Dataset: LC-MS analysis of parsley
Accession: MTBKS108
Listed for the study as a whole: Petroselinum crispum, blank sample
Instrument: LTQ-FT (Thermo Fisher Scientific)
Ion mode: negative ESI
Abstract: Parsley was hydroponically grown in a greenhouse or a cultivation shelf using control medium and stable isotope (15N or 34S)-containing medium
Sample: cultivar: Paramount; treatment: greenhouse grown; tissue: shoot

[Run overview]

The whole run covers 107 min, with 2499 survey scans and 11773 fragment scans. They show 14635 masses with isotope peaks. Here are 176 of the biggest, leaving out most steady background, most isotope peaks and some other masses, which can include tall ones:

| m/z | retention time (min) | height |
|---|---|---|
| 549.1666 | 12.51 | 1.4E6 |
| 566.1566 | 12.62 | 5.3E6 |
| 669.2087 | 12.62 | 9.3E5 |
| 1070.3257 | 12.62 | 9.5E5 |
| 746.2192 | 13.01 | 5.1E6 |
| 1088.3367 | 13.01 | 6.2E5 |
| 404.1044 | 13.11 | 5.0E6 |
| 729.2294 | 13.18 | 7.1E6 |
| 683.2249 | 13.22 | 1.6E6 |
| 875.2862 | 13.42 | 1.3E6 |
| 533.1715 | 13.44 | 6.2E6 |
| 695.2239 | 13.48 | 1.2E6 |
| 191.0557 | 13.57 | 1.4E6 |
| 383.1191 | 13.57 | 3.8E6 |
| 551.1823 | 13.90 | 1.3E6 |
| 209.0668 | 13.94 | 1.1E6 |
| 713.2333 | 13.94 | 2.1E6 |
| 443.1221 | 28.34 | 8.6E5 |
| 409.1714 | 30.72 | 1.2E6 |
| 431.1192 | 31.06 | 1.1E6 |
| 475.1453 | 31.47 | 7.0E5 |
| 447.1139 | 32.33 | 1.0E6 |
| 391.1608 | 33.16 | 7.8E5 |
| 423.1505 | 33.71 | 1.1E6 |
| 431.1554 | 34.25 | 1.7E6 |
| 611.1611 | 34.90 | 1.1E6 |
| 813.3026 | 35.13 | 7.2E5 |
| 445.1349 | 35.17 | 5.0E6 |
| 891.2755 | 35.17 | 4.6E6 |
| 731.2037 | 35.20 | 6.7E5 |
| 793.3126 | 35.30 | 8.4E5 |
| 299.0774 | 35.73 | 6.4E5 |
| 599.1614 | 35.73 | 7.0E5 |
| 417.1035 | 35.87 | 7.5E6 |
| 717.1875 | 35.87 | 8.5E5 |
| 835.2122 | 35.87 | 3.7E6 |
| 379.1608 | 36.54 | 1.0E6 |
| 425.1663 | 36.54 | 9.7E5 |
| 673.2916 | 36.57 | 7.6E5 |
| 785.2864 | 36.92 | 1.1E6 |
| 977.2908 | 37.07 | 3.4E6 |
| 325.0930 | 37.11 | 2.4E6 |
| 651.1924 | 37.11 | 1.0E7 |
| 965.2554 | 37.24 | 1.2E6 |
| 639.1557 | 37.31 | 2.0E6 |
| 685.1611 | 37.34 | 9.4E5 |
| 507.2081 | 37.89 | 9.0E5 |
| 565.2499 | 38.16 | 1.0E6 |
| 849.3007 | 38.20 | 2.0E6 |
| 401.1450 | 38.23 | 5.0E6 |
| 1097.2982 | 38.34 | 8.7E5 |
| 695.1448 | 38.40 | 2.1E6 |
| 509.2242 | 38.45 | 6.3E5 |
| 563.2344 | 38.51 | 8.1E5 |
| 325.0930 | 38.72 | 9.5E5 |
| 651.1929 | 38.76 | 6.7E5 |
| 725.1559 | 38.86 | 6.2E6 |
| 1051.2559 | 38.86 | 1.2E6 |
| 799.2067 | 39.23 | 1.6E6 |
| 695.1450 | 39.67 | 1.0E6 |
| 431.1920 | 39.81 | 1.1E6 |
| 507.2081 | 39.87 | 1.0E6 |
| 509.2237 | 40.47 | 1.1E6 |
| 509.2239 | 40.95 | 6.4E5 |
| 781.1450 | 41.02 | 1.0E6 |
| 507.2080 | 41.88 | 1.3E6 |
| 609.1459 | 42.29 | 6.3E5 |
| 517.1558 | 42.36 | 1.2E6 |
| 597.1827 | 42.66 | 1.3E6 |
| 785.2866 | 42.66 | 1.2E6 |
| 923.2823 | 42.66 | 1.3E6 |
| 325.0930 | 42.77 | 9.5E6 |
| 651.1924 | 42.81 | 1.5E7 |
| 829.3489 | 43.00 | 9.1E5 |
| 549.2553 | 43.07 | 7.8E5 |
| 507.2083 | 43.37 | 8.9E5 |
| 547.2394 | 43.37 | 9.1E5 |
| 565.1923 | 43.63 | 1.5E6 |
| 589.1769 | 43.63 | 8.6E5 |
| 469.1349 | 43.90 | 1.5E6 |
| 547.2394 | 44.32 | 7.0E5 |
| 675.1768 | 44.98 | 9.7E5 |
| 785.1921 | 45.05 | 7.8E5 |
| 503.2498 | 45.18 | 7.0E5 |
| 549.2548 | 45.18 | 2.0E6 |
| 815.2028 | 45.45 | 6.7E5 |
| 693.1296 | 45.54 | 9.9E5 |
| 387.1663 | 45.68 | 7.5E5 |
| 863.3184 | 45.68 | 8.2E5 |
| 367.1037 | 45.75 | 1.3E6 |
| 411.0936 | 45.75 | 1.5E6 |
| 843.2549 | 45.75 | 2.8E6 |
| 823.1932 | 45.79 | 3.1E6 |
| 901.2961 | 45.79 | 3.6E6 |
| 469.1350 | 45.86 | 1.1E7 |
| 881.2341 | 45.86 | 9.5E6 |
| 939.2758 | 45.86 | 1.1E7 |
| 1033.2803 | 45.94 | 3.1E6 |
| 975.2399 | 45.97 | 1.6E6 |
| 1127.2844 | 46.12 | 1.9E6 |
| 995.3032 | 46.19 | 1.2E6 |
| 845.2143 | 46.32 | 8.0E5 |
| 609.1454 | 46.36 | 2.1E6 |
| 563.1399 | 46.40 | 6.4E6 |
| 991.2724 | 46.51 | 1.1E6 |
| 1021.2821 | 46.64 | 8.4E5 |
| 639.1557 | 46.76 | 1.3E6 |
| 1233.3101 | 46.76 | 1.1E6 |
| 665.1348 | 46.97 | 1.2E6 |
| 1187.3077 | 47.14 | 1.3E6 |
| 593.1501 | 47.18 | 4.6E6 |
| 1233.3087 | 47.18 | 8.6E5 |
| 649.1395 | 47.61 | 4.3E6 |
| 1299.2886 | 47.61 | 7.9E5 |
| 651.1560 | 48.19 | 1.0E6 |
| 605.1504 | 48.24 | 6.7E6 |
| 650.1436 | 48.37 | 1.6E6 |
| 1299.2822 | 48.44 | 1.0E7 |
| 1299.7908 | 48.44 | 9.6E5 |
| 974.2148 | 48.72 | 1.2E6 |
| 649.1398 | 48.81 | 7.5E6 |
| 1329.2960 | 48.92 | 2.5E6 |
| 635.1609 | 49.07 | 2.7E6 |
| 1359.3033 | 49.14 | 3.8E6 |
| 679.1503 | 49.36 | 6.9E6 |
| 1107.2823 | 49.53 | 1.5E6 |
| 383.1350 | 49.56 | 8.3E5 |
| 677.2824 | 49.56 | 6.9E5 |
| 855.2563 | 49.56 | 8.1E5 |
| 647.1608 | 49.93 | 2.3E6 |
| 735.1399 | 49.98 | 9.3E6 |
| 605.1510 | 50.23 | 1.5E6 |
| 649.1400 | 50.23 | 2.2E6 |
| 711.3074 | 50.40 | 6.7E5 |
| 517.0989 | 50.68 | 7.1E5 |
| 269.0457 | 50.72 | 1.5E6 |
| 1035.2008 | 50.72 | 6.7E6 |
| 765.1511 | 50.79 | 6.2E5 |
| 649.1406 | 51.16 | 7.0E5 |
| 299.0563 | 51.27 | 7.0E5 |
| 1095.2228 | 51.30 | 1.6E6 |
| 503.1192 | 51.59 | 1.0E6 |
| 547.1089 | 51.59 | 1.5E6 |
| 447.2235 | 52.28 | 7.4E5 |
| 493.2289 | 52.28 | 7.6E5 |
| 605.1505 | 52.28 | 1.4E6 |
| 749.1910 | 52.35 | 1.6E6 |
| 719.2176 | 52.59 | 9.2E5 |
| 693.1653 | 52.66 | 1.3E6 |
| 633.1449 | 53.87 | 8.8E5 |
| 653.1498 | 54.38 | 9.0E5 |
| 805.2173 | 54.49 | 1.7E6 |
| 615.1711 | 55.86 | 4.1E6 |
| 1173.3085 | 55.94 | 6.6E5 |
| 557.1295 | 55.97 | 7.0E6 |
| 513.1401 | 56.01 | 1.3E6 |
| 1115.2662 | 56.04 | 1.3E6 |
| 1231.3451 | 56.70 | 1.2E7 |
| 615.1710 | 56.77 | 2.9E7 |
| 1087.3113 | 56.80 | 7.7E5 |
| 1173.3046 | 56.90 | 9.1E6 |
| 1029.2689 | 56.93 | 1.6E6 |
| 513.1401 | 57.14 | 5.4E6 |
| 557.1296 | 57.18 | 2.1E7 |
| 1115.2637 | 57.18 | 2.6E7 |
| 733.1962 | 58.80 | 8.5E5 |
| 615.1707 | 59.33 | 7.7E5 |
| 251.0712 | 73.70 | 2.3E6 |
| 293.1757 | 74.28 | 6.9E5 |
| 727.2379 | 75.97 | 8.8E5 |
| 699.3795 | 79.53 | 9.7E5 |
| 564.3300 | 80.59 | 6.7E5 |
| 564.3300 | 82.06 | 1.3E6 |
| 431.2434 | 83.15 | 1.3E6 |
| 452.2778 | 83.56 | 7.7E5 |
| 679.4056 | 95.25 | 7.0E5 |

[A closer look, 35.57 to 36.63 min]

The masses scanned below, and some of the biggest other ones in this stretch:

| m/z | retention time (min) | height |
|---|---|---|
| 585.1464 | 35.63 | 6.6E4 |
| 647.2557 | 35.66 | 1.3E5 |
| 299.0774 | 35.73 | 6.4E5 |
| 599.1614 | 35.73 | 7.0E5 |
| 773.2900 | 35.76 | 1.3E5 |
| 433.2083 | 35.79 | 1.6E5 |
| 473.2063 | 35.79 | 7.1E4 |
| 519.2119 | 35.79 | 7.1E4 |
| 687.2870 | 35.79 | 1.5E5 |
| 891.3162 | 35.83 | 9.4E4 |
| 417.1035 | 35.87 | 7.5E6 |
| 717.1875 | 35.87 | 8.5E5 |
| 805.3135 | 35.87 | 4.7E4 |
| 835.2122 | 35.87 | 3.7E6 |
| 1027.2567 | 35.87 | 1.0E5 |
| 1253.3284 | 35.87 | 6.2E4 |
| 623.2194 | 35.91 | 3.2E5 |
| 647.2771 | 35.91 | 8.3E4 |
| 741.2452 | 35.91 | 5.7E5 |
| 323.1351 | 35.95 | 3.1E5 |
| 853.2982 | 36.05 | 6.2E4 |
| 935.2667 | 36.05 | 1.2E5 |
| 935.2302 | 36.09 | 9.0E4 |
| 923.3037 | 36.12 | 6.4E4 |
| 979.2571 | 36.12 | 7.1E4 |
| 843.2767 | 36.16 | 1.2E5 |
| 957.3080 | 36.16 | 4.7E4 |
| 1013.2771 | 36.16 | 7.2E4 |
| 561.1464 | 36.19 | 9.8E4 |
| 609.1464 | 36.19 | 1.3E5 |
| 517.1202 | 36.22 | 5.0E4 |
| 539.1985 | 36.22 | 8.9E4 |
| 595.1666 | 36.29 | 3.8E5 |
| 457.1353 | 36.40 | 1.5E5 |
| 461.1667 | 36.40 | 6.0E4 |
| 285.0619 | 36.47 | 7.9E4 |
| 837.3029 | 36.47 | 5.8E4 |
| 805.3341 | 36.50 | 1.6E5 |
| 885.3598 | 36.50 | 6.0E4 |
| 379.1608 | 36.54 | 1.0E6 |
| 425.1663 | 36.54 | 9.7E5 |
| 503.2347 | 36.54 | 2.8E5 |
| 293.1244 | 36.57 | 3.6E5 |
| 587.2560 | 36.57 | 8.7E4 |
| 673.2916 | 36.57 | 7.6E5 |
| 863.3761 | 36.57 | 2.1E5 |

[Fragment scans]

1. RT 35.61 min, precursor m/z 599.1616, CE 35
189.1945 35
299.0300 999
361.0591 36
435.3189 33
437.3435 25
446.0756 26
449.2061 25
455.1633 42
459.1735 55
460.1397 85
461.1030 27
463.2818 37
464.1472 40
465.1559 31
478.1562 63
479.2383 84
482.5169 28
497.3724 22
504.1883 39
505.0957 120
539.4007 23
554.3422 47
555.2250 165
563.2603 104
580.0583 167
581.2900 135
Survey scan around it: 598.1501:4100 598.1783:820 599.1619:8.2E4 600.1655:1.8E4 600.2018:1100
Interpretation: Best ion formula, uncertain: C26H31O16-. This scan alone may not settle the call. Much of the strong signal is not assigned to this ion.

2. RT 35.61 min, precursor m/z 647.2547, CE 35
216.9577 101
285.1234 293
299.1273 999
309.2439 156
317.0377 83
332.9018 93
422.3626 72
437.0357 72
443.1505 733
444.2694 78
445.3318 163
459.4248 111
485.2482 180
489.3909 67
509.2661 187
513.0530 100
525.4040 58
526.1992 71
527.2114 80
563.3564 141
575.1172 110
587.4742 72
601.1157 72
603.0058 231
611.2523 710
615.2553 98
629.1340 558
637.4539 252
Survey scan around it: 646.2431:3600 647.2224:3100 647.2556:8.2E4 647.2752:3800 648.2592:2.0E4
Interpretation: Formula candidates: C23H44N4O15P-, score 0.43.

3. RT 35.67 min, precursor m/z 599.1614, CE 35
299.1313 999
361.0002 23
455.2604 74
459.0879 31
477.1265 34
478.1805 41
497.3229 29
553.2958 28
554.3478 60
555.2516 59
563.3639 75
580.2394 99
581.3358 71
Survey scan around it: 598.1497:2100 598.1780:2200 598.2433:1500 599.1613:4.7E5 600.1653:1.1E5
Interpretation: Best ion formula, uncertain: C26H31O16-.

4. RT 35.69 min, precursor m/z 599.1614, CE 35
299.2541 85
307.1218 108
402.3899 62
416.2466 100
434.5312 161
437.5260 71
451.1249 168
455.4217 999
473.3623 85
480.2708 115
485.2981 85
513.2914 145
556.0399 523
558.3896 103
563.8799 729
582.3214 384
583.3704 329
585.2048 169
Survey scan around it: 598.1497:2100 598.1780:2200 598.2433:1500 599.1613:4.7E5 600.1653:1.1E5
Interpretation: Best ion formula, uncertain: C26H31O16-. This scan alone may not settle the call. Much of the strong signal is not assigned to this ion.

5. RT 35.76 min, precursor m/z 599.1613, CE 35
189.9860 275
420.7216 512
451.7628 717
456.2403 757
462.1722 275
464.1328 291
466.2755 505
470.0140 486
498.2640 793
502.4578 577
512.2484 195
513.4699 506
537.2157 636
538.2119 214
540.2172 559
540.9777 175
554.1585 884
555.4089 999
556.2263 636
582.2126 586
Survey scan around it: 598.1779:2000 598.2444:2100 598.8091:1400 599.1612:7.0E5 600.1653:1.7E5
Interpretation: Best ion formula, uncertain: C26H31O16-. This scan alone may not settle the call. Much of the strong signal is not assigned to this ion.

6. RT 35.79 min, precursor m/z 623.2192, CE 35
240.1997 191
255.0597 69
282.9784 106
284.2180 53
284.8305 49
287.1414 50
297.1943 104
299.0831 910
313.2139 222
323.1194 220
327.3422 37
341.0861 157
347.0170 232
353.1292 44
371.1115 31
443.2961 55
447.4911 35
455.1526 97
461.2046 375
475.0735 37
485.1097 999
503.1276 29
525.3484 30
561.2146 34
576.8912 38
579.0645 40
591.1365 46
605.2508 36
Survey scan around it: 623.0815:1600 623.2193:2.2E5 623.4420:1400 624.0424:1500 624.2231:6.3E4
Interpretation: Formula candidates: C34H34F3N2O4S-, score 0.57; C37H33F2N2O3S-, score 0.43. The first would be C34H35F3N2O4S as [M-H]-.

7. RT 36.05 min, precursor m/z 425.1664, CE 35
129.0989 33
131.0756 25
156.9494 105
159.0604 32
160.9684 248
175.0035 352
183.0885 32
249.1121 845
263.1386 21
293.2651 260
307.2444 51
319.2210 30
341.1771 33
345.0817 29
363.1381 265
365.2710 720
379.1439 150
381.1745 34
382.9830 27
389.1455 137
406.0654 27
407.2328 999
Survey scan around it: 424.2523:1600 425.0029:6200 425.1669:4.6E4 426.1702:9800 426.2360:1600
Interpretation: Best ion formula, uncertain: C17H29O12-. This scan alone may not settle the call. Much of the strong signal is not assigned to this ion.

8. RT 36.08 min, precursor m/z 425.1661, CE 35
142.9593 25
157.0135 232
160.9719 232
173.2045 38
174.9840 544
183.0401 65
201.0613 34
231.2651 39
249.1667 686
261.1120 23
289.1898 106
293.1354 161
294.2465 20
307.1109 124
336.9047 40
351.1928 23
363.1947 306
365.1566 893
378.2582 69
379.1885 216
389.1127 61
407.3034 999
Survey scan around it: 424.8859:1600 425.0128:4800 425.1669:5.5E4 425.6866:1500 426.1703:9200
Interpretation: Best ion formula, uncertain: C17H29O12-. This scan alone may not settle the call. Much of the strong signal is not assigned to this ion.

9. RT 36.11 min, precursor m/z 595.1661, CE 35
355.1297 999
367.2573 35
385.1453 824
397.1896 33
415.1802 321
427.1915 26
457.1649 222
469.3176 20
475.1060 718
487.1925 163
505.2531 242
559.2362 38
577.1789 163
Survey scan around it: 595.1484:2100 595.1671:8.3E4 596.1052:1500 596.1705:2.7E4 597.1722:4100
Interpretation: Best ion formula, uncertain: C27H31O15-. This scan alone may not settle the call.

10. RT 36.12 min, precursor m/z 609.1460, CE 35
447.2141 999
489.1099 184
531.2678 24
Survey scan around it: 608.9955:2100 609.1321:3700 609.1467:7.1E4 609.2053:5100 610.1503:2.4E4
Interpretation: Composition C27H29O16-; not identified further. This scan alone may not settle the call. Much of the strong signal is not assigned to this ion.

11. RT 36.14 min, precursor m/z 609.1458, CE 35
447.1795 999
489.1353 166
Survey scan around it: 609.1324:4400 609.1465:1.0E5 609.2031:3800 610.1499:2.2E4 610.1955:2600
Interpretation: Composition C27H29O16-; not identified further. This scan alone may not settle the call. Much of the strong signal is not assigned to this ion.

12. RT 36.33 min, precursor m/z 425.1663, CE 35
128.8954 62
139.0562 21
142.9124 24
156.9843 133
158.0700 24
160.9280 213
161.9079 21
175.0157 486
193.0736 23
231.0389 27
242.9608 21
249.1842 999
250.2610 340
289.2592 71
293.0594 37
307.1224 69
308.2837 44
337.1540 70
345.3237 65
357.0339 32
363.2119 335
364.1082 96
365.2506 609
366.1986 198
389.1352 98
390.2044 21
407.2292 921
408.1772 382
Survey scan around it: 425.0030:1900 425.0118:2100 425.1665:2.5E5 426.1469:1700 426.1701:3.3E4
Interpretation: Best ion formula, uncertain: C17H29O12-. This scan alone may not settle the call. Much of the strong signal is not assigned to this ion.

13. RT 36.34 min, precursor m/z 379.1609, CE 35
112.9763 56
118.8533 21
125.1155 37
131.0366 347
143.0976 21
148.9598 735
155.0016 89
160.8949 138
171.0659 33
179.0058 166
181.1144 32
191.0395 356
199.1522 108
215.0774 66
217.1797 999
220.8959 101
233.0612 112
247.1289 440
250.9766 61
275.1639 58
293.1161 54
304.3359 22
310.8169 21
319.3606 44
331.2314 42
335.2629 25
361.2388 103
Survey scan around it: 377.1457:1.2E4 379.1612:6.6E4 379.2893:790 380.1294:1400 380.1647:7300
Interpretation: Best ion formula, uncertain: C16H27O10-. This ion alone may not settle the call. Much of the strong signal is not assigned to this ion.

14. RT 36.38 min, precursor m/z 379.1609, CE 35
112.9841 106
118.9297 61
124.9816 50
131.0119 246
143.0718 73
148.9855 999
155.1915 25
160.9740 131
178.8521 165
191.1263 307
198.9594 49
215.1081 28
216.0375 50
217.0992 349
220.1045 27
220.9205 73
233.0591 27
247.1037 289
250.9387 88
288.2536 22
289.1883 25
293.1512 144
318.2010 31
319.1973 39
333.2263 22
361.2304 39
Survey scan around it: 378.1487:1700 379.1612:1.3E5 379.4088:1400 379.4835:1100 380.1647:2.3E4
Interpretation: Best ion formula, uncertain: C16H27O10-. This ion alone may not settle the call. Much of the strong signal is not assigned to this ion.

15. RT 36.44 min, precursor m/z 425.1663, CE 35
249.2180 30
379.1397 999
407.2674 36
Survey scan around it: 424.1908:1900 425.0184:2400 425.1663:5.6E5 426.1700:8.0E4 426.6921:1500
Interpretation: Composition C17H29O12-; not identified further. This scan alone may not settle the call. Much of the strong signal is not assigned to this ion.

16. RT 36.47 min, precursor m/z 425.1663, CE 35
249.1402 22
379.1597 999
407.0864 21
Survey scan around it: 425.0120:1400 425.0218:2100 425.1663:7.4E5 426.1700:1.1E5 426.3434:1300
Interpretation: Composition C17H29O12-; not identified further. Estimated probability 0.94.
Peak assignments:
- m/z 379.1597 C16H27O10-

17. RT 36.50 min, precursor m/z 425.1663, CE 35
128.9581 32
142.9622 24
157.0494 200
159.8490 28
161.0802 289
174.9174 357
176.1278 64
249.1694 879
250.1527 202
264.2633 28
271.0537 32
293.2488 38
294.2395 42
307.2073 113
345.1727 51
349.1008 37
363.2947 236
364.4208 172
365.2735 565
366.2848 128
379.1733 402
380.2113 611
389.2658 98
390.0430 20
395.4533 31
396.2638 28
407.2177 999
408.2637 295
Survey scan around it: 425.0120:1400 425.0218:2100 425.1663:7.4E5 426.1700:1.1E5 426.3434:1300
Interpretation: Composition C17H29O12-; not identified further. This scan alone may not settle the call. Much of the strong signal is not assigned to this ion.

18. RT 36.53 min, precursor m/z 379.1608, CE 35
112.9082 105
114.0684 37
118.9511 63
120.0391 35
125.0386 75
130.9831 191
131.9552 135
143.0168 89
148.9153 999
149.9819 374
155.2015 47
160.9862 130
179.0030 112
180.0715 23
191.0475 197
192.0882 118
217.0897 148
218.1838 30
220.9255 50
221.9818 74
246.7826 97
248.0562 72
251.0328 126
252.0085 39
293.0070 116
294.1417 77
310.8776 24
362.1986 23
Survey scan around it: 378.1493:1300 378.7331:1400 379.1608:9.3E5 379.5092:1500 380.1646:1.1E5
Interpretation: Comes out with scan 16, which has this ion among its fragments, so it may be a piece formed before the scan. Without that clue: Composition C16H27O10-; not identified further. This ion alone may not settle the call. Much of the strong signal is not assigned to this ion.

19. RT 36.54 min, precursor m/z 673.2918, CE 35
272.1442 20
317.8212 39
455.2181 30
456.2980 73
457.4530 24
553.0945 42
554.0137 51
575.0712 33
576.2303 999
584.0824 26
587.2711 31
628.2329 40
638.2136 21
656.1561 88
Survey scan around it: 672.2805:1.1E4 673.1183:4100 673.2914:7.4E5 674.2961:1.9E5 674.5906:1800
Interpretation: Formula candidates: C41H41N2O7-, score 0.16.

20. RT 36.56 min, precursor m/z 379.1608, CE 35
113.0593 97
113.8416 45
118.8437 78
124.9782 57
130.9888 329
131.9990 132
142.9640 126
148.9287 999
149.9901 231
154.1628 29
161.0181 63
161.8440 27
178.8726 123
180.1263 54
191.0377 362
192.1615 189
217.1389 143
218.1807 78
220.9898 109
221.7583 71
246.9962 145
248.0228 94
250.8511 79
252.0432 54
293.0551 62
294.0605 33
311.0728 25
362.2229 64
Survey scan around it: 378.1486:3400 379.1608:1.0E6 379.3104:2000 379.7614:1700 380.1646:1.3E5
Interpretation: Appears at about the same time as scan 16, which has this ion among its fragments, so it may be a piece formed before the scan. From this scan alone: Best ion formula, uncertain: C16H27O10-. This ion alone may not settle the call. Much of the strong signal is not assigned to this ion.

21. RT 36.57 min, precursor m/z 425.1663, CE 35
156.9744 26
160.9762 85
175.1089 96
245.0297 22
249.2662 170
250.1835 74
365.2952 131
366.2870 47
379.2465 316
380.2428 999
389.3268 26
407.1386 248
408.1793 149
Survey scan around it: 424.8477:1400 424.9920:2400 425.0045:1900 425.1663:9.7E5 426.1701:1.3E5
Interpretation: Composition C17H29O12-; not identified further. This scan alone may not settle the call. Much of the strong signal is not assigned to this ion.

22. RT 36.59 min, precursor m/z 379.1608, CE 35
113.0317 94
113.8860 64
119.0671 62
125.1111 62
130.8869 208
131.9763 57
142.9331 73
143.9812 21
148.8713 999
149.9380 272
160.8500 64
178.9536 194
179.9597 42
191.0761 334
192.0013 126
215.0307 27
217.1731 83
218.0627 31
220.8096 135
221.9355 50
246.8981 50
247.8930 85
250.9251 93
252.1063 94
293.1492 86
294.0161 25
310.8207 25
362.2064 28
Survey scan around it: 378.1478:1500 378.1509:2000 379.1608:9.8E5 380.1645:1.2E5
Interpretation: Elutes with scan 16, whose fragments include this mass, so it may be a piece formed before the scan. Going by this scan only: Composition C16H27O10-; not identified further. This ion alone may not settle the call. Much of the strong signal is not assigned to this ion.

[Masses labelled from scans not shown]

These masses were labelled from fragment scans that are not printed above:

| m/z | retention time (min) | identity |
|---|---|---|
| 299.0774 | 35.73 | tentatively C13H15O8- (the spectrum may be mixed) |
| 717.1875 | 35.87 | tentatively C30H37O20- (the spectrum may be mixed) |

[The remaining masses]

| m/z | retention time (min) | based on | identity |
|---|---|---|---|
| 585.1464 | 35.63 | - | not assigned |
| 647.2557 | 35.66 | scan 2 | not assigned |
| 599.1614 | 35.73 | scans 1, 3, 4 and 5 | tentatively C26H31O16- (the spectrum may be mixed) |
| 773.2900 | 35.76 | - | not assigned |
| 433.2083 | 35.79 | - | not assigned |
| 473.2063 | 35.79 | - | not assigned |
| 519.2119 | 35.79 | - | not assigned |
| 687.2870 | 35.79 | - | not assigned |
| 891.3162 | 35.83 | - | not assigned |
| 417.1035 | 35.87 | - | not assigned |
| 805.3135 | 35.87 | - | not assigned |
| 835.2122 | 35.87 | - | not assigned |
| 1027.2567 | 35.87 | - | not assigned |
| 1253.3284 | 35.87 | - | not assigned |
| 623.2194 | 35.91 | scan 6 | not assigned |
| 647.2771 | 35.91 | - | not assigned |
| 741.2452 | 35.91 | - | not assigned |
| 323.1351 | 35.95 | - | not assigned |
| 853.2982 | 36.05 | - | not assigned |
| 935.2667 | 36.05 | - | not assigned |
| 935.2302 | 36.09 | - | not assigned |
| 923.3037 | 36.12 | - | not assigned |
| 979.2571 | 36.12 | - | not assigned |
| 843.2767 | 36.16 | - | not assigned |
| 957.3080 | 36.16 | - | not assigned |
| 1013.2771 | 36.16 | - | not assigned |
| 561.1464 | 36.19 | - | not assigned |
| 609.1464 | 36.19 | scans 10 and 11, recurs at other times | probably C27H29O16- (the spectrum may be mixed) (perhaps background, or a peak's tail) |
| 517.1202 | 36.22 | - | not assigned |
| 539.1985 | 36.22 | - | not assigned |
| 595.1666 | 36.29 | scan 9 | tentatively C27H31O15- |
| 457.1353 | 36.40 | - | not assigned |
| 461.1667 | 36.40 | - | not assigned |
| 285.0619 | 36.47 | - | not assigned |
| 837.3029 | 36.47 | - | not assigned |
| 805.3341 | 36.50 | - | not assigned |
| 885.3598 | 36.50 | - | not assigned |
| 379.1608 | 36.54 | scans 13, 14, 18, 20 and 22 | tentatively C16H27O10- (the spectrum may be mixed) |
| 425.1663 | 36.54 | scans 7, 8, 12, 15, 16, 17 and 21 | tentatively C17H29O12- (the spectrum may be mixed) |
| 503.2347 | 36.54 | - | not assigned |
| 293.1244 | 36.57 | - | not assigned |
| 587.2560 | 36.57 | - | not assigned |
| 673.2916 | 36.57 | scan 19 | not assigned |
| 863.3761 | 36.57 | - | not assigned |